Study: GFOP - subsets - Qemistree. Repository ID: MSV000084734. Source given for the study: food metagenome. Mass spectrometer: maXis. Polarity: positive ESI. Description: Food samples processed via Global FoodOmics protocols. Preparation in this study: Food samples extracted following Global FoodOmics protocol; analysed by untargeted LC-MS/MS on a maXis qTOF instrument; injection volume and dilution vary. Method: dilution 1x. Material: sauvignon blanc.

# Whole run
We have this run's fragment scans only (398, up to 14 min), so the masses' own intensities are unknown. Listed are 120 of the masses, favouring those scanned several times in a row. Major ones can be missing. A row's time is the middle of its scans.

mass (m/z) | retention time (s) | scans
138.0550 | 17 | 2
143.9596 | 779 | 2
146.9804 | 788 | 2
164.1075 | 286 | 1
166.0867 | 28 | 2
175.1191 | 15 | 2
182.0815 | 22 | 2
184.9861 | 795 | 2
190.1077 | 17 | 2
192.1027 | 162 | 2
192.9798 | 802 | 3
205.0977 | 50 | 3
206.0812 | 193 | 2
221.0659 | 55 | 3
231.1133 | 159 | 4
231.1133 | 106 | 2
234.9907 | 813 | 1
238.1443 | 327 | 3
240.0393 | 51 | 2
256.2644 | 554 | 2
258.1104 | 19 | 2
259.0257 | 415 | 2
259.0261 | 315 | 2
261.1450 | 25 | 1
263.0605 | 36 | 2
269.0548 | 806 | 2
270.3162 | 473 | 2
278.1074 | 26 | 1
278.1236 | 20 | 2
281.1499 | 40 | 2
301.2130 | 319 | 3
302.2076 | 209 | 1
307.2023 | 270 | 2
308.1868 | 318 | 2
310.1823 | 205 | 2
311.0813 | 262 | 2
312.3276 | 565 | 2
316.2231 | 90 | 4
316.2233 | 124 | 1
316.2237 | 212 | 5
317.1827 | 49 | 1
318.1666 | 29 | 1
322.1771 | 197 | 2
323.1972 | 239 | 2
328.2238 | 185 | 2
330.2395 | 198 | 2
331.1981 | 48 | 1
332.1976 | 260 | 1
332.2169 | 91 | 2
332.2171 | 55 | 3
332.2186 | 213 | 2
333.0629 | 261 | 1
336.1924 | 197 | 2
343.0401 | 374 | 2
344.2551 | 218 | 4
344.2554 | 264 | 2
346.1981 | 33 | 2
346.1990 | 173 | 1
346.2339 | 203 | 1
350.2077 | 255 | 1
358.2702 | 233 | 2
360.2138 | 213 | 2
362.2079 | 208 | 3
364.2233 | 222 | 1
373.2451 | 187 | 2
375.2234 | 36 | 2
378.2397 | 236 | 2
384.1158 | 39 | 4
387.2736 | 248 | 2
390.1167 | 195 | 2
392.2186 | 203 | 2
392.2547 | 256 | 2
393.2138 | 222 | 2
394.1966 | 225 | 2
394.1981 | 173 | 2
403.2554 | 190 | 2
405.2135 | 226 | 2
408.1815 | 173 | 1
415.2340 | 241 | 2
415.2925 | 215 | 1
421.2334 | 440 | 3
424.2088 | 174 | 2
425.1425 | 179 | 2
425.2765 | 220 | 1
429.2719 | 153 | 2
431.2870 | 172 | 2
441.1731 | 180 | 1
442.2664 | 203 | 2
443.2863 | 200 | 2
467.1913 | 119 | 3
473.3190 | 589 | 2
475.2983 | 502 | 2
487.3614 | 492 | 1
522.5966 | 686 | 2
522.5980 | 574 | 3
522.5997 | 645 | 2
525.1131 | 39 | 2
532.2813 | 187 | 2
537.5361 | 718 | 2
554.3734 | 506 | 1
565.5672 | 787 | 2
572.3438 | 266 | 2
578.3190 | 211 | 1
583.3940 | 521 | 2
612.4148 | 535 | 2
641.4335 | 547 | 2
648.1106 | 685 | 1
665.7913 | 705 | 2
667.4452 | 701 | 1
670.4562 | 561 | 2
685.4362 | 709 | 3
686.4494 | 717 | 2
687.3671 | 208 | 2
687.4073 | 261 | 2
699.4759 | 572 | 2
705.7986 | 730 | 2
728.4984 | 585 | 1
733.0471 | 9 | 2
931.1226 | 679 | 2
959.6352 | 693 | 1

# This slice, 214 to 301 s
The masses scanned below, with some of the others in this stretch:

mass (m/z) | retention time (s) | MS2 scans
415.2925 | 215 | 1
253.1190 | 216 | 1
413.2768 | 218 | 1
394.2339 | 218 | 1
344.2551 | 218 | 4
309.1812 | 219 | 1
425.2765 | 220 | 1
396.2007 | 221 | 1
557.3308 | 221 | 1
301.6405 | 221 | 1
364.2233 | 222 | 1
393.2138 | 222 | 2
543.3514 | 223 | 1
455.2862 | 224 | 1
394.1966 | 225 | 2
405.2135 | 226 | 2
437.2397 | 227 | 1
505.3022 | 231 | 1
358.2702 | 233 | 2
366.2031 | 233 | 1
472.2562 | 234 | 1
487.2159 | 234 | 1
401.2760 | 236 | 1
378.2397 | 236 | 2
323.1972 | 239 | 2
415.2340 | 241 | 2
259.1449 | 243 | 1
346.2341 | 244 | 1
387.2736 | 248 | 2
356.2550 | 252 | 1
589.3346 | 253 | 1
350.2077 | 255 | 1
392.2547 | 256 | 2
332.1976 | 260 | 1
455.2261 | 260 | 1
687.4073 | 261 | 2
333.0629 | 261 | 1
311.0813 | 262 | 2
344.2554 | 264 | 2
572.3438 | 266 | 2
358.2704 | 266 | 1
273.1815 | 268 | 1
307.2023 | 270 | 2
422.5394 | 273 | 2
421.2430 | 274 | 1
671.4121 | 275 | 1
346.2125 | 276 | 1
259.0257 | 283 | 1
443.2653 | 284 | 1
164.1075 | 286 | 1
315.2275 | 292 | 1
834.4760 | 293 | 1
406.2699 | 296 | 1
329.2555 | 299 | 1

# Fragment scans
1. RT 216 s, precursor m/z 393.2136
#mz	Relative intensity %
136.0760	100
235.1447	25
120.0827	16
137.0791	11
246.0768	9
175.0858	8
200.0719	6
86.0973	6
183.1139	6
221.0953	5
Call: Likely formula C19H28N4O5 ([M+H]+, ion C19H29N4O5+).
Assigned peaks: 86.0973: C5H12N+; 136.0760: C8H10NO+; 183.1139: C9H15N2O2+; 200.0719: C12H10NO2+; 235.1447: C13H19N2O2+; 246.0768: C13H12NO4+

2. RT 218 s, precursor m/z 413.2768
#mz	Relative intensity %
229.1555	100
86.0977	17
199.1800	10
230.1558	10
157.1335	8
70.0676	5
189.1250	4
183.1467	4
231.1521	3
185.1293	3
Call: Ion formula probably C20H37N4O5+. This spectrum alone may not be enough to confirm it.
Assigned peaks: 157.1335: C8H17N2O+; 199.1800: C11H23N2O+; 229.1555: C11H21N2O3+
Structure candidates for C20H36N4O5 [M+H]+, most likely first: CC(C)CC(N)C(=O)NC(CC(C)C)C(=O)NC(C)C(=O)N1CCCC1C(=O)O: 0.07; CCC(C)C(N)C(=O)NC(CC(C)C)C(=O)NC(C)C(=O)N1CCCC1C(=O)O: 0.04; other: 0.89

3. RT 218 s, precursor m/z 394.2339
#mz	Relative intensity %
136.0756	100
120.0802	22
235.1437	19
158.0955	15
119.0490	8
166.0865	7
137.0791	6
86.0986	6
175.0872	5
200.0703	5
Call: Likely formula C20H31N3O5 ([M+H]+, ion C20H32N3O5+).
Assigned peaks: 119.0490: C8H7O+; 120.0802: C8H10N+; 136.0756: C8H10NO+; 166.0865: C9H12NO2+; 175.0872: C10H11N2O+; 200.0703: C12H10NO2+; 235.1437: C13H19N2O2+
Structure candidates for C20H31N3O5 [M+H]+, most likely first: Tyr-Val-Ile, CCC(C)C(NC(=O)C(NC(=O)C(N)Cc1ccc(O)cc1)C(C)C)C(=O)O: 0.08; Tyr-Val-Leu, CC(C)CC(NC(=O)C(NC(=O)C(N)Cc1ccc(O)cc1)C(C)C)C(=O)O: 0.07; other: 0.85

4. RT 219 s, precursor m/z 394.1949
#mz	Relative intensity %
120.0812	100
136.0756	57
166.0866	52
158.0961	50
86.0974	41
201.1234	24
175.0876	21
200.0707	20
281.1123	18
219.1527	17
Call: Small ions: 136.0756 C8H10NO+, 120.0812 C8H10N+. Possible markers: 136.0756 (tyrosine immonium), 120.0812 (phenylalanine immonium). No confident formula. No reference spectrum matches.

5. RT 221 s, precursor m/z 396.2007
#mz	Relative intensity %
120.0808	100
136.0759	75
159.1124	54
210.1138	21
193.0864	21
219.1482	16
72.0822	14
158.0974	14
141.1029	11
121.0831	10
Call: Small ions: 141.1029 C7H13N2O+, 136.0759 C8H10NO+, 120.0808 C8H10N+. Possible markers: 136.0759 (tyrosine immonium), 120.0808 (phenylalanine immonium). No confident formula. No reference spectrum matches.

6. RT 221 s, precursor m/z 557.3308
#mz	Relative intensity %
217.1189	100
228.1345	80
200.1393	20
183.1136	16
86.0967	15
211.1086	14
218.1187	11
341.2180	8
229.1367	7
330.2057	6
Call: Ion formula probably C25H45N6O8+.
Assigned peaks: 86.0967: C5H12N+; 183.1136: C9H15N2O2+; 200.1393: C9H18N3O2+; 211.1086: C10H15N2O3+; 217.1189: C9H17N2O4+; 218.1187: C13H16NO2+; 228.1345: C10H18N3O3+

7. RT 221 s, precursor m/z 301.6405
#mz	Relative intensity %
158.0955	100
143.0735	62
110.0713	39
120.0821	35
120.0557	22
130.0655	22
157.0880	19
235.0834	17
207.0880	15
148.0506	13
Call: No confident formula. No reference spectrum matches.

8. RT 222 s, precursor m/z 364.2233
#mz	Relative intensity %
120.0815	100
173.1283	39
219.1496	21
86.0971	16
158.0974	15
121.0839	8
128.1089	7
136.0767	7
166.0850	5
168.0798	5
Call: Likely formula C19H29N3O4 ([M+H]+, ion C19H30N3O4+).
Assigned peaks: 86.0971: C5H12N+; 120.0815: C8H10N+; 136.0767: C8H10NO+; 158.0974: C11H12N+; 173.1283: C8H17N2O2+; 219.1496: C13H19N2O+
Structure candidates for C19H29N3O4 [M+H]+, most likely first: Val-Phe-Val, CC(C)C(N)C(=O)NC(Cc1ccccc1)C(=O)NC(C(=O)O)C(C)C: 0.06; Phe-Val-Val, CC(C)C(NC(=O)C(NC(=O)C(N)Cc1ccccc1)C(C)C)C(=O)O: 0.05; other: 0.89

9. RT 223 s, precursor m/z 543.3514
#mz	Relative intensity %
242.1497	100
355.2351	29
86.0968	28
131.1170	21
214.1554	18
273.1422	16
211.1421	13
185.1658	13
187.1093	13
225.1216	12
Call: Ion formula probably C25H47N6O7+.
Assigned peaks: 86.0968: C5H12N+; 185.1658: C10H21N2O+; 214.1554: C10H20N3O2+; 242.1497: C11H20N3O3+; 355.2351: C17H31N4O4+
Structure candidates for C25H46N6O7 [M+H]+, most likely first: CC(C)CC(NC(=O)C(C)NC(=O)CN)C(=O)NC(CC(C)C)C(=O)NC(C)C(=O)NC(C(=O)O)C(C)C: 0.05; CC(C)CC(N)C(=O)NC(CCC(N)=O)C(=O)NC(CC(C)C)C(=O)NCC(=O)NC(CC(C)C)C(=O)O: 0.04; CCC(C)C(N)C(=O)NC(CCC(N)=O)C(=O)NC(C(=O)NCC(=O)NC(C(=O)O)C(C)CC)C(C)CC (in silico): 0.04; other: 0.87

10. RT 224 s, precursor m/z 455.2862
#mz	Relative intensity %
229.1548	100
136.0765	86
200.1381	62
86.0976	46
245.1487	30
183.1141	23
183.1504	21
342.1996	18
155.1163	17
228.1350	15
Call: Likely formula C22H38N4O6 ([M+H]+, ion C22H39N4O6+). A better scan would help confirm this.
Assigned peaks: 86.0976: C5H12N+; 136.0765: C8H10NO+; 183.1141: C9H15N2O2+; 183.1504: C10H19N2O+; 228.1350: C10H18N3O3+; 229.1548: C11H21N2O3+

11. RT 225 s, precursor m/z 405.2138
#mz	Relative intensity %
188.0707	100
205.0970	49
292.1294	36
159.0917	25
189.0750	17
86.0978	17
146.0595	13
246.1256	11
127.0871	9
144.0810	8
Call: Tentatively CCC(C)C(N)C(=O)NC(CO)C(=O)NC(Cc1c[nH]c2ccccc12)C(=O)O or a related isomer (C20H28N4O5, [M+H]+).
Assigned peaks: 127.0871: C6H11N2O+; 144.0810: C10H10N+; 146.0595: C9H8NO+; 159.0917: C10H11N2+; 188.0707: C11H10NO2+; 205.0970: C11H13N2O2+; 246.1256: C15H18O3+•; 292.1294: C14H18N3O4+
Structure candidates for C20H28N4O5 [M+H]+, most likely first: CCC(C)C(N)C(=O)NC(CO)C(=O)NC(Cc1c[nH]c2ccccc12)C(=O)O: 0.06; CC(C)CC(N)C(=O)NC(CO)C(=O)NC(Cc1c[nH]c2ccccc12)C(=O)O: 0.05; other: 0.89

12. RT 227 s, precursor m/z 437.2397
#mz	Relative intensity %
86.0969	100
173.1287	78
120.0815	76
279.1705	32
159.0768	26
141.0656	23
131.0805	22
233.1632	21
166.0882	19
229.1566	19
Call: Likely formula C21H32N4O6 ([M+H]+, ion C21H33N4O6+).
Assigned peaks: 86.0969: C5H12N+; 120.0815: C8H10N+; 141.0656: C6H9N2O2+; 159.0768: C6H11N2O3+; 173.1287: C8H17N2O2+; 279.1705: C15H23N2O3+
Structure candidates for C21H32N4O6 [M+H]+, most likely first: CCC(C)C(NC(=O)C(CO)NC(=O)C(C)N)C(=O)NC(Cc1ccccc1)C(=O)O (in silico): 0.12; CC(C)CC(NC(=O)C(CO)NC(=O)C(C)N)C(=O)NC(Cc1ccccc1)C(=O)O (in silico): 0.03; other: 0.85

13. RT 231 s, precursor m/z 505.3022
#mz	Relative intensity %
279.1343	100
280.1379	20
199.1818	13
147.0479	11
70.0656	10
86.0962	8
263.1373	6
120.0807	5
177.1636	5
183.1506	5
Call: Likely formula C26H40N4O6 ([M+H]+, ion C26H41N4O6+). Likely class: Polypeptides.
Assigned peaks: 70.0656: C4H8N+; 86.0962: C5H12N+; 120.0807: C8H10N+; 177.1636: C13H21+; 199.1818: C11H23N2O+; 279.1343: C14H19N2O4+

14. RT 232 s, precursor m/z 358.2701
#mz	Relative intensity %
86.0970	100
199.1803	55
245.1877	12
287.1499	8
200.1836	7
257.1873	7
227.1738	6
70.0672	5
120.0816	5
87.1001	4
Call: Likely formula C18H35N3O4 ([M+H]+, ion C18H36N3O4+).
Assigned peaks: 86.0970: C5H12N+; 120.0816: C8H10N+; 199.1803: C11H23N2O+; 257.1873: C13H25N2O3+
Structure candidates for C18H35N3O4 [M+H]+, most likely first: Leu-leu-leu, CC(C)CC(N)C(=O)NC(CC(C)C)C(=O)NC(CC(C)C)C(=O)O: 0.15; Ile-Ile-Ile, CCC(C)C(N)C(=O)NC(C(=O)NC(C(=O)O)C(C)CC)C(C)CC: 0.04; other: 0.81

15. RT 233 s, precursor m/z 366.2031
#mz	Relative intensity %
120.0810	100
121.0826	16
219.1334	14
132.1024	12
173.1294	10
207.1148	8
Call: Likely formula C18H27N3O5 ([M+H]+, ion C18H28N3O5+).
Assigned peaks: 120.0810: C8H10N+; 132.1024: C6H14NO2+; 173.1294: C8H17N2O2+

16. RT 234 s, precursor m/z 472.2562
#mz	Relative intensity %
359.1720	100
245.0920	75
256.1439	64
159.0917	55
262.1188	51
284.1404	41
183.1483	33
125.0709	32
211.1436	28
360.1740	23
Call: Likely formula C24H33N5O5 ([M+H]+, ion C24H34N5O5+).
Assigned peaks: 125.0709: C6H9N2O+; 159.0917: C10H11N2+; 245.0920: C13H13N2O3+; 262.1188: C13H16N3O3+; 284.1404: C16H18N3O2+; 359.1720: C18H23N4O4+
Structure candidates for C24H33N5O5 [M+H]+, most likely first: CC(C)CC(N)C(=O)N1CCCC1C(=O)NC(Cc1c[nH]c2ccccc12)C(=O)NCC(=O)O (in silico): 0.05; CCC(C)C(N)C(=O)N1CCCC1C(=O)NC(Cc1c[nH]c2ccccc12)C(=O)NCC(=O)O (in silico): 0.05; other: 0.90

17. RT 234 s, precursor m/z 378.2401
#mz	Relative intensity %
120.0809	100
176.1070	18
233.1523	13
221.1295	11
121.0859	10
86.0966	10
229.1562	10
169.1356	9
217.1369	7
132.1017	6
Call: Tentatively Ile-Phe-Val, CCC(C)C(N)C(=O)NC(Cc1ccccc1)C(=O)NC(C(=O)O)C(C)C or a related isomer (C20H31N3O4, [M+H]+).
Assigned peaks: 86.0966: C5H12N+; 120.0809: C8H10N+; 132.1017: C6H14NO2+; 176.1070: C11H14NO+; 221.1295: C12H17N2O2+; 233.1523: C13H19N3O+•

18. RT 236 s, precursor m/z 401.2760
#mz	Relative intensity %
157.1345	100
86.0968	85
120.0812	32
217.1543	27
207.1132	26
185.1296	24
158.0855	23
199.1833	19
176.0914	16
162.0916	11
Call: Small ions: 120.0812 C8H10N+, 86.0968 C5H12N+. Possible markers: 120.0812 (phenylalanine immonium), 86.0968 (leucine or isoleucine immonium). No confident formula. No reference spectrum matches.

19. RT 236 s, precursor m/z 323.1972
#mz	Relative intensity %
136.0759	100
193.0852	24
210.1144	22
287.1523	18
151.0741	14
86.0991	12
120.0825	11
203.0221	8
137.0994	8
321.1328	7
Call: Likely formula C17H26N2O4 ([M+H]+, ion C17H27N2O4+). A better scan would help confirm this.
Assigned peaks: 136.0759: C8H10NO+; 287.1523: C17H21NO3+•
Structure candidates for C17H26N2O4 [M+H]+, most likely first: CCOC(=O)C(CC(C)C)NC(=O)C(N)Cc1ccc(O)cc1: 0.14; other: 0.86

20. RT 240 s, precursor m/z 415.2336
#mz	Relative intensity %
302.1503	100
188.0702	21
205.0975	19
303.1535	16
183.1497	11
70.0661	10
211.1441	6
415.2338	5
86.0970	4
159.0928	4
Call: Tentatively CCC(C)C(N)C(=O)N1CCCC1C(=O)NC(Cc1c[nH]c2ccccc12)C(=O)O or a related isomer (C22H30N4O4, [M+H]+).
Assigned peaks: 70.0661: C4H8N+; 183.1497: C10H19N2O+; 188.0702: C11H10NO2+; 205.0975: C11H13N2O2+; 211.1441: C11H19N2O2+; 302.1503: C16H20N3O3+; 415.2338: C22H31N4O4+ precursor
Structure candidates for C22H30N4O4 [M+H]+, most likely first: CCC(C)C(N)C(=O)N1CCCC1C(=O)NC(Cc1c[nH]c2ccccc12)C(=O)O: 0.24; CC(C)CC(N)C(=O)N1CCCC1C(=O)NC(Cc1c[nH]c2ccccc12)C(=O)O: 0.16; other: 0.60

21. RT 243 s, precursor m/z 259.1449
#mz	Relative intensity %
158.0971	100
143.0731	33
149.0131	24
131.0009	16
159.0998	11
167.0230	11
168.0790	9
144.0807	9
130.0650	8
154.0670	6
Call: Formula candidates: C15H19N2O2+ 0.64. The first would be C15H18N2O2 as [M+H]+. Assuming C15H19N2O2+: assigned product ions: 158.0971 C11H12N+, 144.0807 C10H10N+, 130.0650 C9H8N+. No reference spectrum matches.

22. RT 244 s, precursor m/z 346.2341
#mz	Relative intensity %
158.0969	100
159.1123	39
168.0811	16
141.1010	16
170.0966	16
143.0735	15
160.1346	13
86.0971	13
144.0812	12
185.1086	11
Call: Small ions: 144.0812 C10H10N+, 86.0971 C5H12N+. No confident formula. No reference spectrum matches.

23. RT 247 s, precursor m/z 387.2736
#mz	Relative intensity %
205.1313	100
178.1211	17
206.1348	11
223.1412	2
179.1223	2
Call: Ion formula C20H36N4NaO2+; adduct and structure open.
Assigned peaks: 178.1211: C9H17NNaO+; 205.1313: C10H18N2NaO+

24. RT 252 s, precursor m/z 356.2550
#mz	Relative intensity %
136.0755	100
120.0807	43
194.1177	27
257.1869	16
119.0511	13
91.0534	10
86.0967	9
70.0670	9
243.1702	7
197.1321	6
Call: Ion formula probably C18H34N3O4+.
Assigned peaks: 86.0967: C5H12N+; 120.0807: C8H10N+; 136.0755: C8H10NO+; 194.1177: C11H16NO2+; 197.1321: C15H17+; 243.1702: C12H23N2O3+; 257.1869: C13H25N2O3+ (C5H9NO lost)

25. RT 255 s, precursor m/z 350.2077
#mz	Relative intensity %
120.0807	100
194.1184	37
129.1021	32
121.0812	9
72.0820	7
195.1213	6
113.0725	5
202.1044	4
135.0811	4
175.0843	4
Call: Likely formula C18H27N3O4 ([M+H]+, ion C18H28N3O4+).
Assigned peaks: 120.0807: C8H10N+; 129.1021: C6H13N2O+; 135.0811: C9H11O+; 194.1184: C11H16NO2+
Structure candidates for C18H27N3O4 [M+H]+, most likely first: CCOC(=O)C(Cc1ccccc1)NC(=O)C(NC(=O)CN)C(C)C (in silico): 0.20; other: 0.80

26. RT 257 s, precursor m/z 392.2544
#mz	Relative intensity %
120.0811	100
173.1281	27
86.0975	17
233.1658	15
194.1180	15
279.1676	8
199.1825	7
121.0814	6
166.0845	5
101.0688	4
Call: Tentatively Phe-Leu-Ile, CCC(C)C(NC(=O)C(CC(C)C)NC(=O)C(N)Cc1ccccc1)C(=O)O or a related isomer (C21H33N3O4, [M+H]+).
Assigned peaks: 86.0975: C5H12N+; 120.0811: C8H10N+; 173.1281: C8H17N2O2+; 194.1180: C11H16NO2+; 233.1658: C14H21N2O+

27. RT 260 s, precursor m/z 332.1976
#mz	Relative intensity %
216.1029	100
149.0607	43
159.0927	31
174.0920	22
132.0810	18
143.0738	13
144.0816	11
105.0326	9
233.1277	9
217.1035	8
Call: Likely formula C18H25N3O3 ([M+H]+, ion C18H26N3O3+). Likely class: Carboxylic acids and derivatives.
Assigned peaks: 132.0810: C9H10N+; 143.0738: C10H9N+•; 144.0816: C10H10N+; 149.0607: C9H9O2+; 159.0927: C10H11N2+; 174.0920: C11H12NO+; 216.1029: C13H14NO2+
Structure candidates for C18H25N3O3 [M+H]+, most likely first: CCOC(=O)C(Cc1c[nH]c2ccccc12)NC(=O)C(N)C(C)C (in silico): 0.22; other: 0.78

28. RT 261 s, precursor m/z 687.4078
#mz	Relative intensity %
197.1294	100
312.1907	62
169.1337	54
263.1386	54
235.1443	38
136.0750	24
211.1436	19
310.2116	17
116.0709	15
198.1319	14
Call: Likely formula C35H54N6O8 ([M+H]+, ion C35H55N6O8+).
Assigned peaks: 116.0709: C5H10NO2+; 169.1337: C9H17N2O+; 197.1294: C10H17N2O2+; 235.1443: C13H19N2O2+
Structure candidates for C35H54N6O8 [M+H]+, most likely first: CC(C)CC(NC(=O)C(NC(=O)C(N)Cc1ccc(O)cc1)C(C)C)C(=O)N1CCCC1C(=O)NC(C(=O)N1CCCC1C(=O)O)C(C)C (in silico): 0.08; CCC(C)C(NC(=O)C(NC(=O)C(N)Cc1ccc(O)cc1)C(C)C)C(=O)N1CCCC1C(=O)NC(C(=O)N1CCCC1C(=O)O)C(C)C (in silico): 0.03; other: 0.89

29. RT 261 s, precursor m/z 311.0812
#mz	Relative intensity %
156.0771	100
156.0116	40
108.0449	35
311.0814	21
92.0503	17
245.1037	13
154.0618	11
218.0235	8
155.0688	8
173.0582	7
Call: Ion formula C12H15N4O4S+; adduct and structure open.
Assigned peaks: 92.0503: C6H6N+; 108.0449: C6H6NO+; 154.0618: C6H8N3O2+; 156.0116: C6H6NO2S+; 156.0771: C6H10N3O2+; 218.0235: C6H8N3O4S+ (C6H7N lost); 245.1037: C12H13N4O2+ (H2O2S lost); 311.0814: C12H15N4O4S+ precursor

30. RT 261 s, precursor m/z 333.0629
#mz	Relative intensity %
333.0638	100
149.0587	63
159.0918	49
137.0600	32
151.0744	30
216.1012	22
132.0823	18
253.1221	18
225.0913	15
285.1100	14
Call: [M+Na]+ of C12H14N4O4S, probably Sulfadimethoxine, COc1cc(NS(=O)(=O)c2ccc(N)cc2)nc(OC)n1. Likely class: Benzene and substituted derivatives. Another ion of the same compound would help confirm this.
Assigned peaks: 137.0600: C8H9O2+; 149.0587: C7H7N3O+•; 151.0744: C7H9N3O+•; 159.0918: C10H11N2+; 216.1012: C11H12N4O+•; 333.0638: C12H14N4NaO4S+ precursor

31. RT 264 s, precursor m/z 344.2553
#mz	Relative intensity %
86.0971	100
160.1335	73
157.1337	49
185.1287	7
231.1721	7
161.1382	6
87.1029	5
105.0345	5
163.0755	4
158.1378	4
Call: Likely formula C17H33N3O4 ([M+H]+, ion C17H34N3O4+).
Assigned peaks: 86.0971: C5H12N+; 105.0345: C7H5O+; 157.1337: C8H17N2O+; 160.1335: C8H18NO2+; 163.0755: C10H11O2+; 185.1287: C9H17N2O2+

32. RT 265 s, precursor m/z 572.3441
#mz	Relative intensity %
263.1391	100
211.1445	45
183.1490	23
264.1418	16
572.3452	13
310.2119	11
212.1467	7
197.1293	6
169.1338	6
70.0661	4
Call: Ion formula probably C30H46N5O6+. This spectrum alone may not be enough to confirm it.
Assigned peaks: 70.0661: C4H8N+; 169.1338: C9H17N2O+; 183.1490: C10H19N2O+; 197.1293: C10H17N2O2+; 211.1445: C11H19N2O2+; 263.1391: C14H19N2O3+; 572.3452: C30H46N5O6+ precursor

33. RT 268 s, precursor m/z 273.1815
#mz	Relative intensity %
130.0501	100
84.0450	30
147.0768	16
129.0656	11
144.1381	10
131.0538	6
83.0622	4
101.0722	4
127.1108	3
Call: C13H24N2O4, [M+H]+, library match (level 2). SMILES C(CC(N)=O)C(NC(=O)CCCCCCC)C(=O)O.
Assigned peaks: 84.0450: C4H6NO+; 101.0722: C4H9N2O+; 129.0656: C5H9N2O2+; 130.0501: C5H8NO3+; 144.1381: C8H18NO+; 147.0768: C5H11N2O3+

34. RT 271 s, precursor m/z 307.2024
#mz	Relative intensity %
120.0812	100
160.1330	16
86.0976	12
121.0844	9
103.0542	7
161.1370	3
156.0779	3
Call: Likely formula C17H26N2O3 ([M+H]+, ion C17H27N2O3+).
Assigned peaks: 86.0976: C5H12N+; 103.0542: C8H7+; 120.0812: C8H10N+; 160.1330: C8H18NO2+
Structure candidates for C17H26N2O3 [M+H]+, most likely first: CCOC(=O)C(CC(C)C)NC(=O)C(N)Cc1ccccc1 (in silico): 0.20; other: 0.80

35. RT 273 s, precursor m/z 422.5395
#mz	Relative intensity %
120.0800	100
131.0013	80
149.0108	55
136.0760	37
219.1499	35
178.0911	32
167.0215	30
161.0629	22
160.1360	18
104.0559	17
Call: Small ions: 136.0760 C8H10NO+. Possible markers: 136.0760 (tyrosine immonium). No confident formula. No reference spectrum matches.

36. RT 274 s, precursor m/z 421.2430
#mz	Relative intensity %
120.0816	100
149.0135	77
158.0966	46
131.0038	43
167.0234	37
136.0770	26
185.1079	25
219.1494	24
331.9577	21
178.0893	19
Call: Small ions: 158.0966 C11H12N+, 120.0816 C8H10N+. Possible markers: 120.0816 (phenylalanine immonium). No confident formula. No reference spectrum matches.

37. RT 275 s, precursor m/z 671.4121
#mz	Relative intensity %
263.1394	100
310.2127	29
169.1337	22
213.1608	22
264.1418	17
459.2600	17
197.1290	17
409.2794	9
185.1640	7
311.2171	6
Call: Likely formula C35H54N6O7 ([M+H]+, ion C35H55N6O7+).
Assigned peaks: 169.1337: C9H17N2O+; 197.1290: C10H17N2O2+; 213.1608: C11H21N2O2+; 263.1394: C14H19N2O3+; 310.2127: C16H28N3O3+; 459.2600: C24H35N4O5+

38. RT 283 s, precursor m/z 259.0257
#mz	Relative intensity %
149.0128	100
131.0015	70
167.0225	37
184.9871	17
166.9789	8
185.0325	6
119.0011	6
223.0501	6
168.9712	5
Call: Likely metal adduct ion.

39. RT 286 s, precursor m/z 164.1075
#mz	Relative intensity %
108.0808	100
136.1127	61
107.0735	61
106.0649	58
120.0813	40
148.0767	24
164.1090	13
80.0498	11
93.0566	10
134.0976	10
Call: Likely formula C10H13NO ([M+H]+, ion C10H14NO+).
Assigned peaks: 80.0498: C5H6N+ (C5H8O lost); 93.0566: C6H7N+•; 106.0649: C7H8N+ (C3H6O lost); 107.0735: C7H9N+•; 108.0808: C7H10N+ (C3H4O lost); 120.0813: C8H10N+ (C2H4O lost); 134.0976: C9H12N+ (CH2O lost); 136.1127: C9H14N+ (CO lost); 148.0767: C9H10NO+ (CH4 lost); 164.1090: C10H14NO+ precursor

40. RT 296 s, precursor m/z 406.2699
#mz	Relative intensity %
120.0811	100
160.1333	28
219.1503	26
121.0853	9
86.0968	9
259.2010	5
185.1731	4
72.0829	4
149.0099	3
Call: Small ions: 160.1333 C8H18NO2+, 120.0811 C8H10N+, 86.0968 C5H12N+. Possible markers: 120.0811 (phenylalanine immonium). Formula candidates: C22H36N3O4+ 0.09. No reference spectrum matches.

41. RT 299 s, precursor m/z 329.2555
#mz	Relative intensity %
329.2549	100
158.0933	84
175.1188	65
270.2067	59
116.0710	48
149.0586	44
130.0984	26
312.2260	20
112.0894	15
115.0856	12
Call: Level 2: C10:0 N-Acyl Arginine | C16H32N4O3 | [M+H]+ | CCCCCCCCCC(=O)NC(CCCN=C(N)N)C(=O)O.
Assigned peaks: 116.0710: C5H10NO2+; 130.0984: C5H12N3O+; 158.0933: C6H12N3O2+; 175.1188: C6H15N4O2+; 270.2067: C15H28NO3+ (CH5N3 lost); 329.2549: C16H33N4O3+ precursor

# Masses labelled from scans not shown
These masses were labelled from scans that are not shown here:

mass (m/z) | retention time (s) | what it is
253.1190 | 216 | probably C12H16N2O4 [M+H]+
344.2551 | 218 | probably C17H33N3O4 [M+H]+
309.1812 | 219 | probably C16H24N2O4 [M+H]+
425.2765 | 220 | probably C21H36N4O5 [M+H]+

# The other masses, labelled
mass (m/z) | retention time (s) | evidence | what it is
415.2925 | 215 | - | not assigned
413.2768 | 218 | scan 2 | tentatively C20H37N4O5+
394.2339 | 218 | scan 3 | probably C20H31N3O5 [M+H]+
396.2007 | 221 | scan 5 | not assigned
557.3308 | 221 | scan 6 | tentatively C25H45N6O8+
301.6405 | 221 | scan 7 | not assigned
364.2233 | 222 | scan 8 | probably C19H29N3O4 [M+H]+
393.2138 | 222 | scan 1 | probably C19H28N4O5 [M+H]+
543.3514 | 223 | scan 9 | tentatively C25H47N6O7+
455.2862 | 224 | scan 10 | probably C22H38N4O6 [M+H]+
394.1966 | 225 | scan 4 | not assigned
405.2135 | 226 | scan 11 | tentatively CCC(C)C(N)C(=O)NC(CO)C(=O)NC(Cc1c[nH]c2ccccc12)C(=O)O or an isomer, C20H28N4O5 [M+H]+
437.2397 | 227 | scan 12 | probably C21H32N4O6 [M+H]+
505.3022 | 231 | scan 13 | probably C26H40N4O6 [M+H]+
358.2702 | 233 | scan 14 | probably C18H35N3O4 [M+H]+
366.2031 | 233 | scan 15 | probably C18H27N3O5 [M+H]+
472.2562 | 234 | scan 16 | probably C24H33N5O5 [M+H]+
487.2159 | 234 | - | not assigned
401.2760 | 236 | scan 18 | not assigned
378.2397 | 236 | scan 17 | tentatively Ile-Phe-Val or an isomer, C20H31N3O4 [M+H]+
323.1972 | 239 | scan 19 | probably C17H26N2O4 [M+H]+
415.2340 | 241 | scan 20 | tentatively CCC(C)C(N)C(=O)N1CCCC1C(=O)NC(Cc1c[nH]c2ccccc12)C(=O)O or an isomer, C22H30N4O4 [M+H]+
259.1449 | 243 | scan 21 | not assigned
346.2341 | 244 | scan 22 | not assigned
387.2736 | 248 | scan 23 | C20H36N4NaO2+
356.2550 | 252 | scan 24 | tentatively C18H34N3O4+
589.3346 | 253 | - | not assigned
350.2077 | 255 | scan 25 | probably C18H27N3O4 [M+H]+
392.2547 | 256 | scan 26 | tentatively Phe-Leu-Ile or an isomer, C21H33N3O4 [M+H]+
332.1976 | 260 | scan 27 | probably C18H25N3O3 [M+H]+
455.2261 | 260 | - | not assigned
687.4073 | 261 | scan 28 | probably C35H54N6O8 [M+H]+
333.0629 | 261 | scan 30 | likely Sulfadimethoxine, C12H14N4O4S [M+Na]+, often an added standard
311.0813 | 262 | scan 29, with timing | probably [M+H]+ of the molecule that gives 333.0629 (likely Sulfadimethoxine), often an added standard
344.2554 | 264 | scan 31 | probably C17H33N3O4 [M+H]+
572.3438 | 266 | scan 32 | tentatively C30H46N5O6+
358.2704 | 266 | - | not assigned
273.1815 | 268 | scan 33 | putatively CCCCCCCC(=O)NC(CCC(N)=O)C(=O)O, C13H24N2O4 [M+H]+
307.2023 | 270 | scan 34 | probably C17H26N2O3 [M+H]+
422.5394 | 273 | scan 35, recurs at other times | not assigned (perhaps background, or a peak's tail)
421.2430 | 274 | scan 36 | not assigned
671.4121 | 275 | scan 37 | probably C35H54N6O7 [M+H]+
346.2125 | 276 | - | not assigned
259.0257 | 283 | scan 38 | probably a metal adduct ion
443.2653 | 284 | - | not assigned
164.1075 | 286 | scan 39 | probably C10H13NO [M+H]+
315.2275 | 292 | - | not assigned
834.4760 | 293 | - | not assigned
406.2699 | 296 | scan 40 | not assigned
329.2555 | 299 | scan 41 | putatively C10:0 N-Acyl Arginine, C16H32N4O3 [M+H]+

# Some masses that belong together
- At 261 s, 2 masses probably come from one molecule, likely Sulfadimethoxine (C12H14N4O4S), often an added standard: 333.0629 [M+Na]+ and 311.0813 [M+H]+.